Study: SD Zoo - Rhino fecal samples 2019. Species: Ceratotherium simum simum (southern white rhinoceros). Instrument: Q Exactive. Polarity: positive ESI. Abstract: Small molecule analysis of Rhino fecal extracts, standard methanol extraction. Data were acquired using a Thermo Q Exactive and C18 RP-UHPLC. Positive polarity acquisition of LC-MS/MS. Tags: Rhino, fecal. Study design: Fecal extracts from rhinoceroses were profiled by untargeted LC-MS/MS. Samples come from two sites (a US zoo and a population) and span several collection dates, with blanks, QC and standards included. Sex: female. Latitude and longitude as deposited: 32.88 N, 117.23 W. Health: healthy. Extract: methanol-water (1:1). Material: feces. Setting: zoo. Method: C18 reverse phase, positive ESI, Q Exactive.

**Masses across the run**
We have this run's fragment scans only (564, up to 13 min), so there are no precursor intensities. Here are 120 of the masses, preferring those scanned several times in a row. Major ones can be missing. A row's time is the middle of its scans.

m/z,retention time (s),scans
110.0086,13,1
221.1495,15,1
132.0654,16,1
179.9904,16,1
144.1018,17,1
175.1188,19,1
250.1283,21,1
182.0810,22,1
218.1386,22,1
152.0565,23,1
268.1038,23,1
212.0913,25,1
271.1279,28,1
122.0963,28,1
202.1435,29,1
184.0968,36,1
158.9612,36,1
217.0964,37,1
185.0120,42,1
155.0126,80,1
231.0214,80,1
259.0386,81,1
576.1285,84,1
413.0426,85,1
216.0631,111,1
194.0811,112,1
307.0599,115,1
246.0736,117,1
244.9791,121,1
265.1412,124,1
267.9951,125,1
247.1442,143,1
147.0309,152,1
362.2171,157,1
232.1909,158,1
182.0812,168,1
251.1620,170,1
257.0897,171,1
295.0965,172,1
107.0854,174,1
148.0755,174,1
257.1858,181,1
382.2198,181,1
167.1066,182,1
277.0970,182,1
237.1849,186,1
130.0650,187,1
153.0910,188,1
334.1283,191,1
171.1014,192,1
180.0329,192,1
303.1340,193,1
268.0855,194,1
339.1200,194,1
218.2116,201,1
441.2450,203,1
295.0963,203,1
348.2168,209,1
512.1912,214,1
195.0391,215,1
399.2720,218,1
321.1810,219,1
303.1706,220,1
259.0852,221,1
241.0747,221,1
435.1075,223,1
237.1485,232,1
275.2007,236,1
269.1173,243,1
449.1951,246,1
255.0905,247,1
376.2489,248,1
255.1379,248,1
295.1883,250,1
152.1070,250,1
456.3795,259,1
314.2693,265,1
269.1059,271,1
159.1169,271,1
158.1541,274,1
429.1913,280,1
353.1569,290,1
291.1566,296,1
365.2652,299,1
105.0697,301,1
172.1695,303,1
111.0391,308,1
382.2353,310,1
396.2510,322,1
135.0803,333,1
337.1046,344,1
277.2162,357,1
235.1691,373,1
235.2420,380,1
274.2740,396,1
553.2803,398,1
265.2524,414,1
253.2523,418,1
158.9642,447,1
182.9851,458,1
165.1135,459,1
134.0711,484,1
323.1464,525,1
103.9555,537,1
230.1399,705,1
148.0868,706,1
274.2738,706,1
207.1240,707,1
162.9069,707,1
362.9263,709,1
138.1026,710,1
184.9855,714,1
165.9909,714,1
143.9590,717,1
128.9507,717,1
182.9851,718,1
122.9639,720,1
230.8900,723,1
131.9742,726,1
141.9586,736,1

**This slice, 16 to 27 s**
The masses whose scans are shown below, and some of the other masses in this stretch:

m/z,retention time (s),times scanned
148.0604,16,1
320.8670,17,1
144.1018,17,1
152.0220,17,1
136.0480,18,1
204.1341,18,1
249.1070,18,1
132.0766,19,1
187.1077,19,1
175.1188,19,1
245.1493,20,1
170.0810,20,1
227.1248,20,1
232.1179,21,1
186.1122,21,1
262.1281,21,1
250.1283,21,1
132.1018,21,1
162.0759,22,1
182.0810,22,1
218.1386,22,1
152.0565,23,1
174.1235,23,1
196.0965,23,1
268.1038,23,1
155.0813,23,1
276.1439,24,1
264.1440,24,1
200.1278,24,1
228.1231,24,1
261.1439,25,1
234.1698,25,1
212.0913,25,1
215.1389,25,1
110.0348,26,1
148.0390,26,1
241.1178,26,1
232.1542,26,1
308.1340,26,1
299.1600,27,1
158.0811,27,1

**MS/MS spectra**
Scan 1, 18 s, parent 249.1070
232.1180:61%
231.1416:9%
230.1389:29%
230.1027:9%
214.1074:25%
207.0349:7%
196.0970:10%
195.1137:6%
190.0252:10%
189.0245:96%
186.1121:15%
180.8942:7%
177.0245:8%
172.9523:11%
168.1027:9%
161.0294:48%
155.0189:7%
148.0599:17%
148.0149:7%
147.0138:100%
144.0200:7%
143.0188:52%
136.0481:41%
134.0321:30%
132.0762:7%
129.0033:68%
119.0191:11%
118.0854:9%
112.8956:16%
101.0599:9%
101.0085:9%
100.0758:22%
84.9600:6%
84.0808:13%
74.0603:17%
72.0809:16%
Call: Best ion formula, uncertain: C8H14N6NaO2+. Another ion of the same compound would help confirm this.

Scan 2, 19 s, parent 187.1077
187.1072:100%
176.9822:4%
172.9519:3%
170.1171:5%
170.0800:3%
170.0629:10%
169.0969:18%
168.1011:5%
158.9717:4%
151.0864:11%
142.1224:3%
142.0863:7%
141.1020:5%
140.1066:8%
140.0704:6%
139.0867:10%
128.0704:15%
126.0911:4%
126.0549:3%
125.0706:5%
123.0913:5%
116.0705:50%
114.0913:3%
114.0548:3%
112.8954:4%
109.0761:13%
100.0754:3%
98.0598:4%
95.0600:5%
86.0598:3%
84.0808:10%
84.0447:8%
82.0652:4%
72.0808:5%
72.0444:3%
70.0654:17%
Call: C8H15N2O3+; most likely C8H14N2O3 as [M+H]+. No structure assigned.
Chance of each structure for C8H14N2O3 [M+H]+: Alanyl-proline, CC(N)C(=O)N1CCCC1C(=O)O (0.24); 1-[2-(methylamino)acetyl]pyrrolidine-2-carboxylic acid, CNCC(=O)N1CCCC1C(=O)O (0.07); other (0.69)
Peaks: 70.0654 C4H8N+; 72.0444 C3H6NO+; 72.0808 C4H10N+; 82.0652 C5H8N+; 84.0447 C4H6NO+; 84.0808 C5H10N+; 86.0598 C4H8NO+; 95.0600 C5H7N2+ (loss of C3H8O3); 98.0598 C5H8NO+ (loss of C3H7NO2); 100.0754 C5H10NO+ (loss of C3H5NO2); 109.0761 C6H9N2+ (loss of C2H6O3); 114.0548 C5H8NO2+ (loss of C3H7NO); 114.0913 C6H12NO+ (loss of C2H3NO2); 116.0705 C5H10NO2+ (loss of C3H5NO); 123.0913 C7H11N2+ (loss of CH2O2 + H2O); 125.0706 C6H9N2O+ (loss of C2H6O2); 126.0549 C6H8NO2+ (loss of C2H7NO); 126.0911 C7H12NO+ (loss of CH3NO2); 128.0704 C6H10NO2+ (loss of C2H5NO); 139.0867 C7H11N2O+ (loss of CH4O2); 140.0704 C7H10NO2+ (loss of CH5NO); 141.1020 C7H13N2O+ (loss of CH2O2); 142.0863 C7H12NO2+ (loss of CH3NO); 151.0864 C8H11N2O+ (loss of 2 H2O); 169.0969 C8H13N2O2+ (loss of H2O); 187.1072 C8H15N2O3+ precursor

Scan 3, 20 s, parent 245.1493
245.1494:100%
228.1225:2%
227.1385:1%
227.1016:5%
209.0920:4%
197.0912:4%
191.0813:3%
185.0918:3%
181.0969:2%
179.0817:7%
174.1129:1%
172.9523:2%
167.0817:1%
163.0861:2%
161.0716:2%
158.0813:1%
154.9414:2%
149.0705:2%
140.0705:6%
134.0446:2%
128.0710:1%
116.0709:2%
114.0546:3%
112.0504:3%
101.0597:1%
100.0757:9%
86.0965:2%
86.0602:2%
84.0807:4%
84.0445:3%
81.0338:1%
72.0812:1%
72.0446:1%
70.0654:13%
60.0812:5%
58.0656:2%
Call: C11H21N2O4+; most likely C11H20N2O4 as [M+H]+. No structure assigned.
Peaks: 58.0656 C3H8N+; 60.0812 C3H10N+; 70.0654 C4H8N+; 72.0446 C3H6NO+; 72.0812 C4H10N+; 81.0338 C5H5O+; 84.0445 C4H6NO+; 84.0807 C5H10N+; 86.0602 C4H8NO+; 86.0965 C5H12N+; 100.0757 C5H10NO+; 101.0597 C5H9O2+; 114.0546 C5H8NO2+; 116.0709 C5H10NO2+; 128.0710 C6H10NO2+; 134.0446 C4H8NO4+; 140.0705 C7H10NO2+; 149.0705 C8H9N2O+; 158.0813 C7H12NO3+ (loss of C4H9NO); 161.0716 C9H9N2O+; 163.0861 C9H11N2O+; 167.0817 C8H11N2O2+; 174.1129 C8H16NO3+ (loss of C3H5NO); 179.0817 C9H11N2O2+; 181.0969 C9H13N2O2+; 185.0918 C8H13N2O3+ (loss of C3H8O); 197.0912 C9H13N2O3+; 227.1385 C11H19N2O3+ (loss of H2O); 228.1225 C11H18NO4+ (loss of NH3); 245.1494 C11H21N2O4+ precursor

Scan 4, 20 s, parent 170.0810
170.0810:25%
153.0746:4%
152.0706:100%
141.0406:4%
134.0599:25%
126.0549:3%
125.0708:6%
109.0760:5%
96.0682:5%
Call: Appears at about the same time as scan 2, and the two masses fit one molecule, C8H14N2O3, as [M+H]+ there and [M+H-NH3]+ here. Without that clue: [M+H]+ of C8H11NO3; best candidate, uncertain: pyridoxine, Cc1ncc(CO)c(CO)c1O. A better scan would help confirm this.
Chance of each structure for C8H11NO3 [M+H]+: pyridoxine, Cc1ncc(CO)c(CO)c1O (0.65); other (0.35)
Peaks: 134.0599 C8H8NO+ (loss of 2 H2O); 152.0706 C8H10NO2+ (loss of H2O); 170.0810 C8H12NO3+ precursor

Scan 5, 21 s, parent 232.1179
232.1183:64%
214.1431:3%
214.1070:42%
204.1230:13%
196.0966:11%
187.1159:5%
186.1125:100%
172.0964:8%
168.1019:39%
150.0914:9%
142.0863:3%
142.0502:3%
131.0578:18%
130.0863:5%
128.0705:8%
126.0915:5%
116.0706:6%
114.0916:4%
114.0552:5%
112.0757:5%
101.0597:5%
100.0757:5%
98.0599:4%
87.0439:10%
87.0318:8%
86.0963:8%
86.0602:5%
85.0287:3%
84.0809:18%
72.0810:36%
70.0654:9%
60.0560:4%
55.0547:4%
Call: Composition C10H18NO5+; not identified further. Likely class: Carboxylic acids and derivatives.
Peaks: 70.0654 C4H8N+; 72.0810 C4H10N+; 84.0809 C5H10N+; 86.0602 C4H8NO+; 86.0963 C5H12N+; 87.0439 C4H7O2+; 100.0757 C5H10NO+; 101.0597 C5H9O2+; 112.0757 C6H10NO+; 114.0552 C5H8NO2+; 116.0706 C5H10NO2+; 126.0915 C7H12NO+; 128.0705 C6H10NO2+; 130.0863 C6H12NO2+; 150.0914 C9H12NO+; 168.1019 C9H14NO2+ (loss of CH2O2 + H2O); 172.0964 C8H14NO3+ (loss of C2H4O2); 186.1125 C9H16NO3+ (loss of CH2O2); 196.0966 C10H14NO3+ (loss of 2 H2O); 204.1230 C9H18NO4+ (loss of CO); 214.1070 C10H16NO4+ (loss of H2O); 232.1183 C10H18NO5+ precursor

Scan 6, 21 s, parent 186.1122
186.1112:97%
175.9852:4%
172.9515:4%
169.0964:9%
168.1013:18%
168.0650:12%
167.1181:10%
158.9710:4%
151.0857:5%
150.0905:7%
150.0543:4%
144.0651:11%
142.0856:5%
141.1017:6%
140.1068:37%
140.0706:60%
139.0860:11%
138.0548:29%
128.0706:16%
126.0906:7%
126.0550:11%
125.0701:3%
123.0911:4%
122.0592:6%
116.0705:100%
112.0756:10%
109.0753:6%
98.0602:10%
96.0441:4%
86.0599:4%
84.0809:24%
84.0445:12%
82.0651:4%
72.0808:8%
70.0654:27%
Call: Composition C9H16NO3+; not identified further.
Peaks: 70.0654 C4H8N+; 72.0808 C4H10N+; 82.0651 C5H8N+; 84.0445 C4H6NO+; 84.0809 C5H10N+; 96.0441 C5H6NO+ (loss of C4H10O2); 98.0602 C5H8NO+ (loss of C4H8O2); 112.0756 C6H10NO+ (loss of C3H6O2); 116.0705 C5H10NO2+ (loss of C4H6O); 122.0592 C7H8NO+; 126.0550 C6H8NO2+ (loss of C3H8O); 126.0906 C7H12NO+ (loss of C2H4O2); 128.0706 C6H10NO2+ (loss of C3H6O); 138.0548 C7H8NO2+; 140.0706 C7H10NO2+ (loss of C2H6O); 140.1068 C8H14NO+ (loss of CH2O2); 142.0856 C7H12NO2+ (loss of C2H4O); 144.0651 C6H10NO3+ (loss of C3H6); 150.0905 C9H12NO+ (loss of 2 H2O); 168.1013 C9H14NO2+ (loss of H2O); 186.1112 C9H16NO3+ precursor

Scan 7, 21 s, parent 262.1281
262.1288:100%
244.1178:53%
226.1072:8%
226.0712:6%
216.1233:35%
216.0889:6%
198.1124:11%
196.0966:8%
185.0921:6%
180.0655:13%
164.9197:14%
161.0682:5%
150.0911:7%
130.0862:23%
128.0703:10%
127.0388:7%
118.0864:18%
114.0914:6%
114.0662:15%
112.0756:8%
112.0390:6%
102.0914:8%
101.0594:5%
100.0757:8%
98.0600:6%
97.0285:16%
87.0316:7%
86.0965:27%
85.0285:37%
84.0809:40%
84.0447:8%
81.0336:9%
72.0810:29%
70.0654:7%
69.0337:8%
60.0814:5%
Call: acylcarnitine; CAR 4:1;O2; C11H19NO6; [M+H]+.
Peaks: 60.0814 C3H10N+; 69.0337 C4H5O+; 70.0654 C4H8N+; 72.0810 C4H10N+; 81.0336 C5H5O+; 84.0447 C4H6NO+; 84.0809 C5H10N+; 85.0285 C4H5O2+; 86.0965 C5H12N+; 97.0285 C5H5O2+; 98.0600 C5H8NO+; 100.0757 C5H10NO+; 101.0594 C5H9O2+; 102.0914 C5H12NO+; 112.0390 C5H6NO2+; 112.0756 C6H10NO+; 114.0914 C6H12NO+; 118.0864 C5H12NO2+; 127.0388 C6H7O3+; 128.0703 C6H10NO2+; 130.0862 C6H12NO2+; 150.0911 C9H12NO+; 180.0655 C9H10NO3+; 196.0966 C10H14NO3+; 198.1124 C10H16NO3+ (loss of CH2O2 + H2O); 216.1233 C10H18NO4+ (loss of CH2O2); 226.1072 C11H16NO4+ (loss of 2 H2O); 244.1178 C11H18NO5+ (loss of H2O); 262.1288 C11H20NO6+ precursor

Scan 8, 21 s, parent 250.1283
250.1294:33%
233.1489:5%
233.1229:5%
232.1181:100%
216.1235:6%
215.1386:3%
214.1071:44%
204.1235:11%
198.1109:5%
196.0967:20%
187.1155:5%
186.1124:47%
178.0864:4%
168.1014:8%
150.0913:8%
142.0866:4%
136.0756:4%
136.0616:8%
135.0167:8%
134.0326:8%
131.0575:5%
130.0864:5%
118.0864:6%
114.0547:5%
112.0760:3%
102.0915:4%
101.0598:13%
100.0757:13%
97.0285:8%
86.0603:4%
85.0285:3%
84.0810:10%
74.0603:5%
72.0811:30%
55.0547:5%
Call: C10H20NO6+; most likely C10H19NO6 as [M+H]+. No structure assigned.
Chance of each structure for C10H19NO6 [M+H]+: CC(C)C(NCC1(O)OCC(O)C1O)C(=O)O (in silico) (0.12); CC(C)C(NCC(=O)C(O)C(O)CO)C(=O)O (0.08); other (0.80)
Peaks: 55.0547 C4H7+; 72.0811 C4H10N+; 74.0603 C3H8NO+; 84.0810 C5H10N+; 97.0285 C5H5O2+; 100.0757 C5H10NO+; 101.0598 C5H9O2+; 102.0915 C5H12NO+; 114.0547 C5H8NO2+; 118.0864 C5H12NO2+; 130.0864 C6H12NO2+; 136.0756 C8H10NO+; 150.0913 C9H12NO+; 168.1014 C9H14NO2+; 186.1124 C9H16NO3+ (loss of CH2O2 + H2O); 196.0967 C10H14NO3+ (loss of 3 H2O); 204.1235 C9H18NO4+ (loss of CH2O2); 214.1071 C10H16NO4+ (loss of 2 H2O); 232.1181 C10H18NO5+ (loss of H2O); 250.1294 C10H20NO6+ precursor

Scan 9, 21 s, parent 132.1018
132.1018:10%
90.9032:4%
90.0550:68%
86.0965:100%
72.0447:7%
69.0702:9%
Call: Composition C6H14NO2+; not identified further.
Peaks: 69.0702 C5H9+ (loss of CH5NO2); 72.0447 C3H6NO+ (loss of C3H8O); 86.0965 C5H12N+ (loss of CH2O2); 90.0550 C3H8NO2+ (loss of C3H6); 132.1018 C6H14NO2+ precursor

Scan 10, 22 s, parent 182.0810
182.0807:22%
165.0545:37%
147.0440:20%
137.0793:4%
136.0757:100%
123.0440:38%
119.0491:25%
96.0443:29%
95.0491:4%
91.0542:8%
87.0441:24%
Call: [M+H]+ of Tyrosine (C9H11NO3); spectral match. NC(Cc1ccc(O)cc1)C(=O)O.
Peaks: 91.0542 C7H7+ (loss of C2H5NO3); 95.0491 C6H7O+ (loss of C3H5NO2); 119.0491 C8H7O+ (loss of CH5NO2); 123.0440 C7H7O2+ (loss of C2H5NO); 136.0757 C8H10NO+ (loss of CH2O2); 147.0440 C9H7O2+ (loss of H2O + NH3); 165.0545 C9H9O3+ (loss of NH3); 182.0807 C9H12NO3+ precursor

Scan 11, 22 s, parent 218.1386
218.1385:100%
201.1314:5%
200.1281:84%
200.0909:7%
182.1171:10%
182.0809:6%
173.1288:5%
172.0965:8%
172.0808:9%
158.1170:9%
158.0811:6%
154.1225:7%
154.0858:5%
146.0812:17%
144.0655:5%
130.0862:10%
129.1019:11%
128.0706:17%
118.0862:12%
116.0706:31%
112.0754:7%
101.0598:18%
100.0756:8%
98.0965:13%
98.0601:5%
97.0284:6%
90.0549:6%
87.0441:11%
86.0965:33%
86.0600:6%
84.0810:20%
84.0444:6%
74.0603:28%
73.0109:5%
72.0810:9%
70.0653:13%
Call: Composition C10H20NO4+; not identified further.
Peaks: 70.0653 C4H8N+; 72.0810 C4H10N+; 74.0603 C3H8NO+; 84.0444 C4H6NO+; 84.0810 C5H10N+; 86.0600 C4H8NO+; 86.0965 C5H12N+; 87.0441 C4H7O2+; 90.0549 C3H8NO2+; 97.0284 C5H5O2+; 98.0601 C5H8NO+; 98.0965 C6H12N+; 100.0756 C5H10NO+; 101.0598 C5H9O2+; 112.0754 C6H10NO+; 116.0706 C5H10NO2+; 118.0862 C5H12NO2+; 128.0706 C6H10NO2+ (loss of C4H10O2); 130.0862 C6H12NO2+ (loss of C4H8O2); 144.0655 C6H10NO3+ (loss of C4H10O); 146.0812 C6H12NO3+ (loss of C4H8O); 154.0858 C8H12NO2+; 154.1225 C9H16NO+ (loss of CH2O2 + H2O); 158.0811 C7H12NO3+ (loss of C3H8O); 158.1170 C8H16NO2+ (loss of C2H4O2); 172.0965 C8H14NO3+ (loss of C2H6O); 182.1171 C10H16NO2+ (loss of 2 H2O); 200.1281 C10H18NO3+ (loss of H2O); 218.1385 C10H20NO4+ precursor

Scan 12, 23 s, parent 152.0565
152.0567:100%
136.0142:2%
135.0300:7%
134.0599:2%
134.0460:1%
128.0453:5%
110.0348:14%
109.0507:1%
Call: Neutral formula C5H5N5O ([M+H]+); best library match guanine, SMILES n1c(N)[nH]c2nc[nH]c2c1=O.
Peaks: 109.0507 C4H5N4+ (loss of HNCO); 110.0348 C4H4N3O+ (loss of CH2N2); 134.0460 C5H4N5+ (loss of H2O); 135.0300 C5H3N4O+ (loss of NH3); 152.0567 C5H6N5O+ precursor

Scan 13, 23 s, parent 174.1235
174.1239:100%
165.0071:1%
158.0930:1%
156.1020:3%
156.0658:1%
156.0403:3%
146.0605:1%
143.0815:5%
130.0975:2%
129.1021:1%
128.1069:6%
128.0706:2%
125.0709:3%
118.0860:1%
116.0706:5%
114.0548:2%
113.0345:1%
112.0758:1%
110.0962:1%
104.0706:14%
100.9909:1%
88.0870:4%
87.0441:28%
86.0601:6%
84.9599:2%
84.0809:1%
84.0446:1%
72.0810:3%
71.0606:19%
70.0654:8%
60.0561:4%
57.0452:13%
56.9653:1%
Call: C7H16N3O2+; most likely C7H15N3O2 as [M+H]+. No structure assigned. Likely class: Carboxylic acids and derivatives.
Chance of each structure for C7H15N3O2 [M+H]+: CN=C(NC)NCCCC(=O)O (in silico) (0.21); other (0.79)
Peaks: 57.0452 C2H5N2+; 70.0654 C4H8N+; 71.0606 C3H7N2+; 72.0810 C4H10N+; 86.0601 C4H8NO+ (loss of C3H8N2O); 87.0441 C4H7O2+ (loss of C3H9N3); 88.0870 C3H10N3+ (loss of C4H6O2); 104.0706 C4H10NO2+ (loss of C3H6N2); 112.0758 C6H10NO+ (loss of CH6N2O); 114.0548 C5H8NO2+ (loss of C2H8N2); 116.0706 C5H10NO2+ (loss of C2H6N2); 118.0860 C5H12NO2+ (loss of C2H4N2); 125.0709 C6H9N2O+; 128.0706 C6H10NO2+ (loss of CH6N2); 129.1021 C6H13N2O+ (loss of CH3NO); 130.0975 C5H12N3O+ (loss of C2H4O); 143.0815 C6H11N2O2+ (loss of CH5N); 158.0930 C6H12N3O2+ (loss of CH4); 174.1239 C7H16N3O2+ precursor

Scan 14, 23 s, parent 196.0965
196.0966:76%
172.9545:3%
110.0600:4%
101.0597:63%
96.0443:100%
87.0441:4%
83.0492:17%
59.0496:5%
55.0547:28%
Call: Composition C10H14NO3+; not identified further.
Chance of each structure for C10H13NO3 [M+H]+: 5-(4-oxo-1-pyridinyl)pentanoic acid, O=C(O)CCCCn1ccc(=O)cc1 (0.07); O=C([O-])CCCC[n+]1cccc(O)c1 (in silico) (0.03); other (0.90)
Peaks: 55.0547 C4H7+; 59.0496 C3H7O+; 83.0492 C5H7O+; 87.0441 C4H7O2+; 96.0443 C5H6NO+; 101.0597 C5H9O2+ (loss of C5H5NO); 110.0600 C6H8NO+ (loss of C4H6O2); 196.0966 C10H14NO3+ precursor

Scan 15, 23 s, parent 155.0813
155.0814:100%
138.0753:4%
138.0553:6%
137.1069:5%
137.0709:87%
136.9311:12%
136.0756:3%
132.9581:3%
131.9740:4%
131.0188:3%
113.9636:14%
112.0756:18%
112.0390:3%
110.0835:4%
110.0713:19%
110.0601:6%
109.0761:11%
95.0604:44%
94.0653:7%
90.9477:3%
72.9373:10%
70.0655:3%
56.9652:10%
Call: C7H11N2O2+; most likely C7H10N2O2 as [M+H]+. No structure assigned.
Chance of each structure for C7H10N2O2 [M+H]+: 3-(1-methylimidazol-4-yl)propanoic acid, Cn1cnc(CCC(=O)O)c1 (0.13); other (0.87)
Peaks: 94.0653 C6H8N+ (loss of CH3NO2); 95.0604 C5H7N2+ (loss of C2H4O2); 109.0761 C6H9N2+ (loss of CH2O2); 110.0601 C6H8NO+ (loss of CH3NO); 112.0756 C6H10NO+ (loss of HNCO); 137.0709 C7H9N2O+ (loss of H2O); 138.0553 C7H8NO2+ (loss of NH3); 155.0814 C7H11N2O2+ precursor

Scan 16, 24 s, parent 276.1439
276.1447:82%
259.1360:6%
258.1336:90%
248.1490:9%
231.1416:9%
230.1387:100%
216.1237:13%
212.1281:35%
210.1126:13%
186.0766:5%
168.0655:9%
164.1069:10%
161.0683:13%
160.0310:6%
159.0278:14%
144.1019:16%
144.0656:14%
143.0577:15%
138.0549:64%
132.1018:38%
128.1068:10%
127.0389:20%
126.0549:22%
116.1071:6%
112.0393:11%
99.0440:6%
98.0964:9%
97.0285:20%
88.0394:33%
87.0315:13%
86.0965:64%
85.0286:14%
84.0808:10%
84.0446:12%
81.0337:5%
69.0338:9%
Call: Composition C12H22NO6+; not identified further.
Peaks: 69.0338 C4H5O+; 81.0337 C5H5O+; 84.0446 C4H6NO+; 84.0808 C5H10N+; 85.0286 C4H5O2+; 86.0965 C5H12N+; 88.0394 C3H6NO2+; 97.0285 C5H5O2+; 98.0964 C6H12N+; 99.0440 C5H7O2+; 112.0393 C5H6NO2+; 116.1071 C6H14NO+; 126.0549 C6H8NO2+; 127.0389 C6H7O3+; 128.1068 C7H14NO+; 132.1018 C6H14NO2+; 138.0549 C7H8NO2+; 144.0656 C6H10NO3+; 144.1019 C7H14NO2+; 164.1069 C10H14NO+; 186.0766 C8H12NO4+ (loss of C4H10O2); 210.1126 C11H16NO3+; 212.1281 C11H18NO3+ (loss of CH2O2 + H2O); 216.1237 C10H18NO4+ (loss of C2H4O2); 230.1387 C11H20NO4+ (loss of CH2O2); 248.1490 C11H22NO5+ (loss of CO); 258.1336 C12H20NO5+ (loss of H2O); 276.1447 C12H22NO6+ precursor

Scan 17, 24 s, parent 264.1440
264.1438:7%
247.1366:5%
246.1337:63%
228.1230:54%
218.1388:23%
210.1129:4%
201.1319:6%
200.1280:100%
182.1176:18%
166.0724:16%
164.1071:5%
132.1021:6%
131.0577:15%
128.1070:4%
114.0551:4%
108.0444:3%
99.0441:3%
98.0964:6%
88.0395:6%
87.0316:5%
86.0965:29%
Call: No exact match. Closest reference: a known compound, CC(C)CC(NC(C=O)C(O)C(O)C(O)CO)C(=O)O ([M+H]+ 294.1547), shifted by -30.0106 (-CH2O). That gives C11H21NO6 ([M+H]+). The scaffold is a hypothesis.
Peaks: 86.0965 C5H12N+; 88.0395 C3H6NO2+; 98.0964 C6H12N+; 99.0441 C5H7O2+; 114.0551 C5H8NO2+; 128.1070 C7H14NO+; 132.1021 C6H14NO2+; 164.1071 C10H14NO+; 182.1176 C10H16NO2+; 200.1280 C10H18NO3+ (loss of CH2O2 + H2O); 210.1129 C11H16NO3+ (loss of 3 H2O); 218.1388 C10H20NO4+ (loss of CH2O2); 228.1230 C11H18NO4+ (loss of 2 H2O); 246.1337 C11H20NO5+ (loss of H2O); 264.1438 C11H22NO6+ precursor

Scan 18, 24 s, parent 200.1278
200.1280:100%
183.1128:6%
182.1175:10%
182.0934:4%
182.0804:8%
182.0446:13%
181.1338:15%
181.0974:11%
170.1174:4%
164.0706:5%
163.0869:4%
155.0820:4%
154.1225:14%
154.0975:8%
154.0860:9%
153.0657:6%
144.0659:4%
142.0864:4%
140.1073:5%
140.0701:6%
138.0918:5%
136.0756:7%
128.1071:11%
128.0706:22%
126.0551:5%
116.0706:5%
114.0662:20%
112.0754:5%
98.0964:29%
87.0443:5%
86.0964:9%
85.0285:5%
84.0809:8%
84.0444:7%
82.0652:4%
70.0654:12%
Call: Composition C10H18NO3+; not identified further.
Peaks: 70.0654 C4H8N+; 82.0652 C5H8N+; 84.0444 C4H6NO+; 84.0809 C5H10N+; 85.0285 C4H5O2+; 86.0964 C5H12N+; 87.0443 C4H7O2+; 98.0964 C6H12N+; 112.0754 C6H10NO+ (loss of C4H8O2); 126.0551 C6H8NO2+ (loss of C4H10O); 128.0706 C6H10NO2+ (loss of C4H8O); 128.1071 C7H14NO+ (loss of C3H4O2); 136.0756 C8H10NO+; 138.0918 C8H12NO+ (loss of C2H6O2); 140.0701 C7H10NO2+ (loss of C3H8O); 140.1073 C8H14NO+ (loss of C2H4O2); 142.0864 C7H12NO2+ (loss of C3H6O); 144.0659 C6H10NO3+ (loss of C4H8); 154.0860 C8H12NO2+ (loss of C2H6O); 154.1225 C9H16NO+ (loss of CH2O2); 170.1174 C9H16NO2+ (loss of CH2O); 182.0934 C10H14O3+•; 182.1175 C10H16NO2+ (loss of H2O); 200.1280 C10H18NO3+ precursor

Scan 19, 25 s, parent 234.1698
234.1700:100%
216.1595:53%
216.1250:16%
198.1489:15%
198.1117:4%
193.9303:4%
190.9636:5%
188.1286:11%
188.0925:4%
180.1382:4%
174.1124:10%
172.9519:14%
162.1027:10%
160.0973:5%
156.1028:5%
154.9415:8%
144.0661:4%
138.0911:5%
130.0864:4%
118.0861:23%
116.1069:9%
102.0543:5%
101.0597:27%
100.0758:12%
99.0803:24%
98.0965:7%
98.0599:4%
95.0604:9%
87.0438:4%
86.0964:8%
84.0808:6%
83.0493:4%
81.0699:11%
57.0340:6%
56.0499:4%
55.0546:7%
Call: C11H24NO4+; most likely C11H23NO4 as [M+H]+. No structure assigned.
Peaks: 55.0546 C4H7+; 56.0499 C3H6N+; 57.0340 C3H5O+; 81.0699 C6H9+; 83.0493 C5H7O+; 84.0808 C5H10N+; 86.0964 C5H12N+; 87.0438 C4H7O2+; 98.0599 C5H8NO+; 98.0965 C6H12N+; 99.0803 C6H11O+; 100.0758 C5H10NO+; 101.0597 C5H9O2+; 102.0543 C4H8NO2+; 116.1069 C6H14NO+; 118.0861 C5H12NO2+; 130.0864 C6H12NO2+; 138.0911 C8H12NO+; 156.1028 C8H14NO2+; 160.0973 C7H14NO3+ (loss of C4H10O); 174.1124 C8H16NO3+ (loss of C3H8O); 180.1382 C11H18NO+ (loss of 3 H2O); 188.1286 C9H18NO3+ (loss of C2H6O); 198.1489 C11H20NO2+ (loss of 2 H2O); 216.1595 C11H22NO3+ (loss of H2O); 234.1700 C11H24NO4+ precursor

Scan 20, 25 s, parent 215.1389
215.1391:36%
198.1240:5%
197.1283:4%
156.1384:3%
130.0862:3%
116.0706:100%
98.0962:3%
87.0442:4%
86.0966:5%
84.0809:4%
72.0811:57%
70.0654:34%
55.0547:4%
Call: C10H18N2O3, [M+H]+: Valylproline or an isomer (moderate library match). CC(C)C(N)C(=O)N1CCCC1C(=O)O.
Peaks: 55.0547 C4H7+; 70.0654 C4H8N+; 72.0811 C4H10N+; 84.0809 C5H10N+; 86.0966 C5H12N+; 116.0706 C5H10NO2+ (loss of C5H9NO); 130.0862 C6H12NO2+ (loss of C4H7NO); 215.1391 C10H19N2O3+ precursor

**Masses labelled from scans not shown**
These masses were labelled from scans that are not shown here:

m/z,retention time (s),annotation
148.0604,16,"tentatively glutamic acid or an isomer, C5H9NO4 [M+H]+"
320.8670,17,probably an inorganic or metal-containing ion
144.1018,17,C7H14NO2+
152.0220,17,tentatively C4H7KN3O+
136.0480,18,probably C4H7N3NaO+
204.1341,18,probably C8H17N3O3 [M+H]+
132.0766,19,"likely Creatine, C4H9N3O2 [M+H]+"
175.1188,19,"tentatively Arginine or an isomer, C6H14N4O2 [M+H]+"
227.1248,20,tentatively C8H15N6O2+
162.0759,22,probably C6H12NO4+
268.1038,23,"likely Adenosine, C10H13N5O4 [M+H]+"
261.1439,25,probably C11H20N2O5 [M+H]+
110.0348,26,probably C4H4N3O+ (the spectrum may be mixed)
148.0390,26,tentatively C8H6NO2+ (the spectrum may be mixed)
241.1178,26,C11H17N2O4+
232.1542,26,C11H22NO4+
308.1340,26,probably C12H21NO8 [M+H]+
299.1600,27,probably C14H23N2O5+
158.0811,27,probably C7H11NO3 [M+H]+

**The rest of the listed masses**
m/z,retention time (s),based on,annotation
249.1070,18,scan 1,tentatively C8H14N6NaO2+
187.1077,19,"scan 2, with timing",probably [M+NH4]+ of the molecule that gives 170.0810 (tentatively pyridoxine)
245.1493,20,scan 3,probably C11H20N2O4 [M+H]+
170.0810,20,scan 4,"tentatively pyridoxine, C8H11NO3 [M+H]+"
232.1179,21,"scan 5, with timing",probably [M+H-H2O]+ of the molecule that gives 250.1283 (C10H19NO6)
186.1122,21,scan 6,C9H16NO3+
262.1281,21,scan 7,"CAR 4:1;O2, C11H19NO6 [M+H]+"
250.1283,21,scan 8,probably C10H19NO6 [M+H]+
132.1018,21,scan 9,C6H14NO2+
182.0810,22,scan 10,"putatively Tyrosine, C9H11NO3 [M+H]+"
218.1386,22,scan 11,C10H20NO4+
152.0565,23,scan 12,"putatively guanine, C5H5N5O [M+H]+"
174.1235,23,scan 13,probably C7H15N3O2 [M+H]+
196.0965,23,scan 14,C10H14NO3+
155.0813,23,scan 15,probably C7H10N2O2 [M+H]+
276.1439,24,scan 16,C12H22NO6+
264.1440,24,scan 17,probably C11H21NO6 [M+H]+
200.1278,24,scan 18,C10H18NO3+
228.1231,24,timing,probably [M+H-NH3]+ of the molecule that gives 245.1493 (C11H20N2O4)
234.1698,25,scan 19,probably C11H23NO4 [M+H]+
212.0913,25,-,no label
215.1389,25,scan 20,"tentatively Valylproline or an isomer, C10H18N2O3 [M+H]+"

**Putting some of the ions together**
- At 20 s, 2 masses probably come from one molecule, C11H20N2O4: 245.1493 [M+H]+ and 228.1231 [M+H-NH3]+.
- At 20 s, 2 masses probably come from one molecule, tentatively pyridoxine (C8H11NO3): 170.0810 [M+H]+ and 187.1077 [M+NH4]+.
- At 21 s, 2 masses probably come from one molecule, C10H19NO6: 250.1283 [M+H]+ and 232.1179 [M+H-H2O]+.